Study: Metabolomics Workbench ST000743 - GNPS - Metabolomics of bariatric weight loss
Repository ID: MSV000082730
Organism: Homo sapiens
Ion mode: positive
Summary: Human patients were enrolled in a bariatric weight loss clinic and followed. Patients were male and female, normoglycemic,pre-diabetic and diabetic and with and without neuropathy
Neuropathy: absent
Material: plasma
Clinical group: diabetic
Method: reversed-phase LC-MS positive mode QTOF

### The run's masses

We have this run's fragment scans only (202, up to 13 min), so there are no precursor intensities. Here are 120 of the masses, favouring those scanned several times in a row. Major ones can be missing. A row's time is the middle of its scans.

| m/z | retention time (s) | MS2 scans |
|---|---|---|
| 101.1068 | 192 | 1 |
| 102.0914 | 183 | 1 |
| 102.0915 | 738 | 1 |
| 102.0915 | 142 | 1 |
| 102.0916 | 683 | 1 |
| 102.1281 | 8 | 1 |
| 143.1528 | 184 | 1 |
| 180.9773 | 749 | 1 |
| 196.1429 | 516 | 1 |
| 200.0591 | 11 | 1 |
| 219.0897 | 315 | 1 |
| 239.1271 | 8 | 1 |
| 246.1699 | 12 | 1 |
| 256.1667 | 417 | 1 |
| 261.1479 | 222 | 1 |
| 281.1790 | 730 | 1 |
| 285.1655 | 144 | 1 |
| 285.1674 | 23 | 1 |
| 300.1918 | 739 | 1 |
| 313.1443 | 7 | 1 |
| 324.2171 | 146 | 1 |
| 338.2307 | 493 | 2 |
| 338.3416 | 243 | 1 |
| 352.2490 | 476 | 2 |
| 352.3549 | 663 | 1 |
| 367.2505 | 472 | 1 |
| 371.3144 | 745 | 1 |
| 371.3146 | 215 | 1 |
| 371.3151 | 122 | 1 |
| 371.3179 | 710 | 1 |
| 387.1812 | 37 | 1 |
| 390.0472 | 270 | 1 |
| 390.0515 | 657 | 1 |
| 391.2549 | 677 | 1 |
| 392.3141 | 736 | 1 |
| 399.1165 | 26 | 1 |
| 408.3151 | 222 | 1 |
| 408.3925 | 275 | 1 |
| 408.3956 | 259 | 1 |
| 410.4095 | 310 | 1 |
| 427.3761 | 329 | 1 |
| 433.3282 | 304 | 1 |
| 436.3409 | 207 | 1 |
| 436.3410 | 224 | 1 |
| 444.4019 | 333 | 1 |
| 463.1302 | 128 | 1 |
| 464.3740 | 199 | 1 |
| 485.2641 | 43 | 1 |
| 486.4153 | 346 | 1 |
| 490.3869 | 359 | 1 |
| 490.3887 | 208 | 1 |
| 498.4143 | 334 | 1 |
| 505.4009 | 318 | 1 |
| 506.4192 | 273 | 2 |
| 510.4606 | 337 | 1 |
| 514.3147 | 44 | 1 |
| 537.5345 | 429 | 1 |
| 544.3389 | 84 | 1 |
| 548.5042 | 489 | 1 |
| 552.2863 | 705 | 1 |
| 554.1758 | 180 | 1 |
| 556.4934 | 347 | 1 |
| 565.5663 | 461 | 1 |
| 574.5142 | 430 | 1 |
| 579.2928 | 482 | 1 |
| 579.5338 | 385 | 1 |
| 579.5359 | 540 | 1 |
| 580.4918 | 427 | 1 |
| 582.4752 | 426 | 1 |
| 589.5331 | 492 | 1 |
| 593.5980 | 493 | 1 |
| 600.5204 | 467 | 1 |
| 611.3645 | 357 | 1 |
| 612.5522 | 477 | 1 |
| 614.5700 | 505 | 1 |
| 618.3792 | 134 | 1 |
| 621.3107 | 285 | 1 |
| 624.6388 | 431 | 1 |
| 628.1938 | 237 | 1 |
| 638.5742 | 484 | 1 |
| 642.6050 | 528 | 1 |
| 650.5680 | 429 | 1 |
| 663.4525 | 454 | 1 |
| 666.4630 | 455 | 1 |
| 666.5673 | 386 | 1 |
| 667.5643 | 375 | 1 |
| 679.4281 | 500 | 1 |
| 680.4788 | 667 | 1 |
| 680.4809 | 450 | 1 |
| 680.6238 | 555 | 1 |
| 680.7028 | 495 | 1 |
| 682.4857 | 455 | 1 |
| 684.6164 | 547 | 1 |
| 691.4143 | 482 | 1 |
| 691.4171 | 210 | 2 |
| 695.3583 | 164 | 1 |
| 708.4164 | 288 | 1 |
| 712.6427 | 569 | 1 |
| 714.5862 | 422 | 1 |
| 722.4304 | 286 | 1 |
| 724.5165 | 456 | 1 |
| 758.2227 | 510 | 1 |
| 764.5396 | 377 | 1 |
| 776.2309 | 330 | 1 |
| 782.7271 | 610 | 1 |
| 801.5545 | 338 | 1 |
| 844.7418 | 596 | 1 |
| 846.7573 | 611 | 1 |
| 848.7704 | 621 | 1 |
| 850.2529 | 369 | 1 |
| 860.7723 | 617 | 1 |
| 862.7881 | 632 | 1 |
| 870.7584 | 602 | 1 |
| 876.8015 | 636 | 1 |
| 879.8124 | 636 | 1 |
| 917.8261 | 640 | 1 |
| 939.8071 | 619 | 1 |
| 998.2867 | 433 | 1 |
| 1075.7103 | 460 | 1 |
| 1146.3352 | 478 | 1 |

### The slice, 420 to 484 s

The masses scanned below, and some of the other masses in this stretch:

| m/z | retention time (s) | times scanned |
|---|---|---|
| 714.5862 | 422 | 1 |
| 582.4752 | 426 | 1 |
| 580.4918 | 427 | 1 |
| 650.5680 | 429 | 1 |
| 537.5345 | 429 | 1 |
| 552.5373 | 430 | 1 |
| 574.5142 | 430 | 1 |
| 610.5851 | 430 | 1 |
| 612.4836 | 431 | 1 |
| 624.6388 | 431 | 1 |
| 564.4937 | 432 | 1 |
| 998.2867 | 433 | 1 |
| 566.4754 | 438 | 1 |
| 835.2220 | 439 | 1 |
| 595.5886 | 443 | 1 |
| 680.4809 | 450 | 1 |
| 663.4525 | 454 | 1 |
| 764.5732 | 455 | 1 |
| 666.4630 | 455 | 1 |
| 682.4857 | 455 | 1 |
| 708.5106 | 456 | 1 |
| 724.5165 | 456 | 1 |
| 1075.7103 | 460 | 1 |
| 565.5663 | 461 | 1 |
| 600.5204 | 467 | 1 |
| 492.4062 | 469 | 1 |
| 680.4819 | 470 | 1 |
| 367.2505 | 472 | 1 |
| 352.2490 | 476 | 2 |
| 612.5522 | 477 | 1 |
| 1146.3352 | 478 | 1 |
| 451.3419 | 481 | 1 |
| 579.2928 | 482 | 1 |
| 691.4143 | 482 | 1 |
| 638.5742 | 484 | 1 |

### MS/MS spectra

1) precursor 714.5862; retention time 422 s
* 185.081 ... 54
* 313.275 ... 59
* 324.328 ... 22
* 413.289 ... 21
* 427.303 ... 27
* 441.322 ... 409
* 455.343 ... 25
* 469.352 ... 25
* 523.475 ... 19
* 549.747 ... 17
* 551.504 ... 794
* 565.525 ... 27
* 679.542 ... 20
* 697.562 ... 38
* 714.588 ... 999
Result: C41H80NO8+; most likely C41H76O8 as [M+NH4]+. No structure assigned. Likely class: Glycerolipids.
Peak formulas, by exact mass:
- 185.081 = C9H13O4+
- 313.275 = C19H37O3+
- 441.322 = C25H45O6+
- 551.504 = C35H67O4+
- 697.562 = C41H77O8+
- 714.588 = C41H80NO8+ precursor

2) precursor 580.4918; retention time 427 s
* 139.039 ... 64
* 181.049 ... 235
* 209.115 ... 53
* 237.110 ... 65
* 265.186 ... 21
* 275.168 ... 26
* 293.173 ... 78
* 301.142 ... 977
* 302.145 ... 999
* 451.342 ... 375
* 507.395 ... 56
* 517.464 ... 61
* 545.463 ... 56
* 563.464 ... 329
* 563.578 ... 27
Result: Ion formula probably C33H67NNaO5+. Another ion of the same compound would help confirm this.

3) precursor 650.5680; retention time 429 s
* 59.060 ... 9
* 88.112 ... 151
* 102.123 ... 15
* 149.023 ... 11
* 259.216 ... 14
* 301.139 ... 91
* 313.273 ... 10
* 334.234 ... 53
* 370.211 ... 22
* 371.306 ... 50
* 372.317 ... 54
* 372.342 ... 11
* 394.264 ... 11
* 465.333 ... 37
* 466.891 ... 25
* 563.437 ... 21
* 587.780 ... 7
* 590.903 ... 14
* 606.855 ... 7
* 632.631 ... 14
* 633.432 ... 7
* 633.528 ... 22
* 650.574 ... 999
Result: Small ions: 88.112 C5H14N+, 59.060 C2H7N2+.

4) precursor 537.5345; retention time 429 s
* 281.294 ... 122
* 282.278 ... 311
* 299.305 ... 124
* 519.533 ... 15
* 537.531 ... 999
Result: [M+H]+ of C34H68N2O2; probably N-[2-(hexadecanoylamino)ethyl]hexadecanamide, CCCCCCCCCCCCCCCC(=O)NCCNC(=O)CCCCCCCCCCCCCCC or a near isomer. Likely class: Fatty Acyls.
Peak formulas, by exact mass:
- 281.294 = C18H37N2+
- 282.278 = C18H36NO+
- 299.305 = C18H39N2O+
- 537.531 = C34H69N2O2+ precursor

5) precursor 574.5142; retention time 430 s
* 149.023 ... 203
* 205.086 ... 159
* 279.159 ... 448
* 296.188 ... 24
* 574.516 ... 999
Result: The ion is C35H69NNaO3+. Another ion of the same compound would help confirm this.

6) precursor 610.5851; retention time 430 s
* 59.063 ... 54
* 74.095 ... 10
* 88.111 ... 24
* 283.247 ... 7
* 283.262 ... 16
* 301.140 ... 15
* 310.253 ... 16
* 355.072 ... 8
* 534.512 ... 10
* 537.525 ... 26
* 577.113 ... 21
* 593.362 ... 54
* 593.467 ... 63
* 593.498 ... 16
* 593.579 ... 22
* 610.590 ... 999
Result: Small ions: 88.111 C5H14N+, 74.095 C4H12N+.

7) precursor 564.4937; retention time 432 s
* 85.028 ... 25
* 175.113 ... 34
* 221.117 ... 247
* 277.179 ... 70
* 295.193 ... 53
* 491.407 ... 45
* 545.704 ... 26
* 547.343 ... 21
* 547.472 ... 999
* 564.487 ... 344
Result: Formula candidates: C35H66NO4+ 0.20.

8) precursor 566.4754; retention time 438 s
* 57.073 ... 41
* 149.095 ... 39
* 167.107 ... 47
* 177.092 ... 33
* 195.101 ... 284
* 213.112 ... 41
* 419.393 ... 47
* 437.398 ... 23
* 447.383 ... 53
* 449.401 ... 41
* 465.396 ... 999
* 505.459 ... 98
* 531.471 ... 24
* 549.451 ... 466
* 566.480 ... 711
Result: Losses from the precursor: NH3 to 549.451. Formula candidates: C34H64NO5+ 0.73; C32H65NNaO5+ 0.08. Top candidate: [M+NH4]+ of C34H60O5. Assuming C34H64NO5+: assigned product ions: 549.451 C34H61O5+, 505.459 C33H61O3+, 465.396 C29H53O4+, 449.401 C29H53O3+, 447.383 C29H51O3+, 213.112 C11H17O4+, 195.101 C11H15O3+, 167.107 C10H15O2+.

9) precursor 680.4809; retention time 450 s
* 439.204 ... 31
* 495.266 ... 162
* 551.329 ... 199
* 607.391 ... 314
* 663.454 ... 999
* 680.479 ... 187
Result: Tentatively Tris(2,4-di-tert-butylphenyl)phosphate, CC(C)(C)c1ccc(OP(=O)(Oc2ccc(C(C)(C)C)cc2C(C)(C)C)Oc2ccc(C(C)(C)C)cc2C(C)(C)C)c(C(C)(C)C)c1 (C42H63O4P, [M+NH4]+). Likely class: Organic phosphoric acids and derivatives.
Chance of each structure for C42H63O4P [M+NH4]+:
- Tris(2,4-di-tert-butylphenyl)phosphate, CC(C)(C)c1ccc(OP(=O)(Oc2ccc(C(C)(C)C)cc2C(C)(C)C)Oc2ccc(C(C)(C)C)cc2C(C)(C)C)c(C(C)(C)C)c1 (0.58)
- tris(3,5-ditert-butylphenyl) phosphate, CC(C)(C)c1cc(OP(=O)(Oc2cc(C(C)(C)C)cc(C(C)(C)C)c2)Oc2cc(C(C)(C)C)cc(C(C)(C)C)c2)cc(C(C)(C)C)c1 (0.04)
- something else (0.38)
Peak formulas, by exact mass:
- 495.266 = C30H40O4P+
- 551.329 = C34H48O4P+
- 607.391 = C38H56O4P+
- 663.454 = C42H64O4P+
- 680.479 = C42H67NO4P+ precursor

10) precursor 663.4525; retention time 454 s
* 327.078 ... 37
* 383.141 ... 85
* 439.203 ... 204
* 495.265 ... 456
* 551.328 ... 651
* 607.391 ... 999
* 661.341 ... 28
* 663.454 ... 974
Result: Appears at about the same time as scan 9, and together they fit one molecule, C42H63O4P, as [M+NH4]+ there and [M+H]+ here. [M+H]+ of Tris(2,4-di-tert-butylphenyl)phosphate (C42H63O4P); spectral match. O(c1ccc(C(C)(C)C)cc1C(C)(C)C)P(=O)(Oc1ccc(C(C)(C)C)cc1C(C)(C)C)Oc1ccc(C(C)(C)C)cc1C(C)(C)C.
Peak formulas, by exact mass:
- 383.141 = C22H24O4P+
- 439.203 = C26H32O4P+
- 495.265 = C30H40O4P+
- 551.328 = C34H48O4P+
- 607.391 = C38H56O4P+
- 663.454 = C42H64O4P+ precursor

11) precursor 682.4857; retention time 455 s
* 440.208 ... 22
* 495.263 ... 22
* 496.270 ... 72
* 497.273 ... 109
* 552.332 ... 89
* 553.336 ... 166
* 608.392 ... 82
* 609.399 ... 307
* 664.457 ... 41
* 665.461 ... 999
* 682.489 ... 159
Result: Losses from the precursor: NH3 to 665.461. Formula candidates: C38H68NO9+ 0.22.

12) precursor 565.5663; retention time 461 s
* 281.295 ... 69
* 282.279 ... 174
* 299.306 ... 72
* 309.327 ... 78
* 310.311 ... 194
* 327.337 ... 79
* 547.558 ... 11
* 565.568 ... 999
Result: [M+H]+ of C36H72N2O2; probably N-[2-(hexadecanoylamino)ethyl]octadecanamide, CCCCCCCCCCCCCCCCCC(=O)NCCNC(=O)CCCCCCCCCCCCCCC or a near isomer. Likely class: Fatty Acyls.
Peak formulas, by exact mass:
- 281.295 = C18H37N2+
- 282.279 = C18H36NO+
- 299.306 = C18H39N2O+
- 309.327 = C20H41N2+
- 310.311 = C20H40NO+
- 327.337 = C20H43N2O+
- 547.558 = C36H71N2O+
- 565.568 = C36H73N2O2+ precursor

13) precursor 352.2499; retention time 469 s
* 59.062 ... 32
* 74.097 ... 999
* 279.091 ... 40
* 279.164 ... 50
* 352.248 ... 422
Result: The ion is C20H34NO4+. This scan alone may not settle the call.
Peak formulas, by exact mass:
- 74.097 = C4H12N+
- 352.248 = C20H34NO4+ precursor

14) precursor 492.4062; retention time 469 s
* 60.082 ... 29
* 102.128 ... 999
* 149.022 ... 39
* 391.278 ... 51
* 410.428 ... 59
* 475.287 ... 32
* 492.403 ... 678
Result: Ion formula probably C30H54NO4+.

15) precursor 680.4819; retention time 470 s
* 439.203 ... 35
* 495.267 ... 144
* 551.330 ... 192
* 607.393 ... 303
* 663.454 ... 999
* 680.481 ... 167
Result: Tentatively Tris(2,4-di-tert-butylphenyl)phosphate, CC(C)(C)c1ccc(OP(=O)(Oc2ccc(C(C)(C)C)cc2C(C)(C)C)Oc2ccc(C(C)(C)C)cc2C(C)(C)C)c(C(C)(C)C)c1 (C42H63O4P, [M+NH4]+). Likely class: Organic phosphoric acids and derivatives.
Chance of each structure for C42H63O4P [M+NH4]+:
- Tris(2,4-di-tert-butylphenyl)phosphate, CC(C)(C)c1ccc(OP(=O)(Oc2ccc(C(C)(C)C)cc2C(C)(C)C)Oc2ccc(C(C)(C)C)cc2C(C)(C)C)c(C(C)(C)C)c1 (0.58)
- something else (0.42)
Peak formulas, by exact mass:
- 495.267 = C30H40O4P+
- 551.330 = C34H48O4P+
- 607.393 = C38H56O4P+
- 663.454 = C42H64O4P+
- 680.481 = C42H67NO4P+ precursor

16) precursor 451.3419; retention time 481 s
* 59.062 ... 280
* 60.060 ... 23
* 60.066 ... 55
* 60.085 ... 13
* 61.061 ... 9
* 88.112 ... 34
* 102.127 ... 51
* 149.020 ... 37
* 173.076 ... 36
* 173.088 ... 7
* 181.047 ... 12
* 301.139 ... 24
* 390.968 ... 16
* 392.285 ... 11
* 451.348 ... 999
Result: Small ions: 102.127 C6H16N+, 88.112 C5H14N+, 59.062 C2H7N2+.

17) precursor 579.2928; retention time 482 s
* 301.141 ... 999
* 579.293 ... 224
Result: Ion formula probably C32H44NaO8+. This scan alone may not settle the call.

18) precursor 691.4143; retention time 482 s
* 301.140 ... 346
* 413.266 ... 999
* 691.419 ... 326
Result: Ion formula probably C40H60NaO8+. This scan alone may not settle the call.
Peak formulas, by exact mass:
- 301.140 = C16H22NaO4+
- 691.419 = C40H60NaO8+ precursor

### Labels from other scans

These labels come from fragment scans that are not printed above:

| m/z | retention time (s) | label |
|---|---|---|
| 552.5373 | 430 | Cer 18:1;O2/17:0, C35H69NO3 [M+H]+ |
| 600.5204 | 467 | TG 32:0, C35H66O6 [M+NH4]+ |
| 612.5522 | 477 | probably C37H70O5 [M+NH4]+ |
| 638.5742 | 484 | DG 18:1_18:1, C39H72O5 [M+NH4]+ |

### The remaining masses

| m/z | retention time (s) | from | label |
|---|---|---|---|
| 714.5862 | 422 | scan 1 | probably C41H76O8 [M+NH4]+ |
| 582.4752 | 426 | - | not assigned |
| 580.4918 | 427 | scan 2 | tentatively C33H67NNaO5+ |
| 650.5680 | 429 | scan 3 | not assigned |
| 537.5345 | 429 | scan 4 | likely N-[2-(hexadecanoylamino)ethyl]hexadecanamide or an isomer, C34H68N2O2 [M+H]+, usually a lab contaminant |
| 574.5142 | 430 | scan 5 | probably C35H69NNaO3+ |
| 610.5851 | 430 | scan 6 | not assigned |
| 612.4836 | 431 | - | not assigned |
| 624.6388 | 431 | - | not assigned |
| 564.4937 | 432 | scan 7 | not assigned |
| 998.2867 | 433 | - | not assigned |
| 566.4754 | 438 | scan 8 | not assigned |
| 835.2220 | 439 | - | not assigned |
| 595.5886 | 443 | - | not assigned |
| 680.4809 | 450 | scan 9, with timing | probably [M+NH4]+ of the molecule that gives 663.4525 (putatively Tris(2,4-di-tert-butylphenyl)phosphate), usually a lab contaminant |
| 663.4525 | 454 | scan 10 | putatively Tris(2,4-di-tert-butylphenyl)phosphate, C42H63O4P [M+H]+, usually a lab contaminant |
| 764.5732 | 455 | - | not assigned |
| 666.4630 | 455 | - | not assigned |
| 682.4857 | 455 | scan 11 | not assigned |
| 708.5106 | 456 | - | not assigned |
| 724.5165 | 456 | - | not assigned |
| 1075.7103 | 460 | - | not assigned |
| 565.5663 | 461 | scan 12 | likely N-[2-(hexadecanoylamino)ethyl]octadecanamide or an isomer, C36H72N2O2 [M+H]+, usually a lab contaminant |
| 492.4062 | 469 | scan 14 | tentatively C30H54NO4+ |
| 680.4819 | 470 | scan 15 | tentatively Tris(2,4-di-tert-butylphenyl)phosphate, C42H63O4P [M+NH4]+, usually a lab contaminant |
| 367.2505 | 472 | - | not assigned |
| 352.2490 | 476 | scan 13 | probably C20H34NO4+ |
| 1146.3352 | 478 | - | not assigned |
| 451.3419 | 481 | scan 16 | not assigned |
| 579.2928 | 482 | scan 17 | tentatively C32H44NaO8+ |
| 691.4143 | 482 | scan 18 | tentatively C40H60NaO8+ |

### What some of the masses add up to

- At 454 s, 2 masses probably come from one molecule, putatively Tris(2,4-di-tert-butylphenyl)phosphate (C42H63O4P), usually a lab contaminant: 663.4525 [M+H]+ and 680.4809 [M+NH4]+.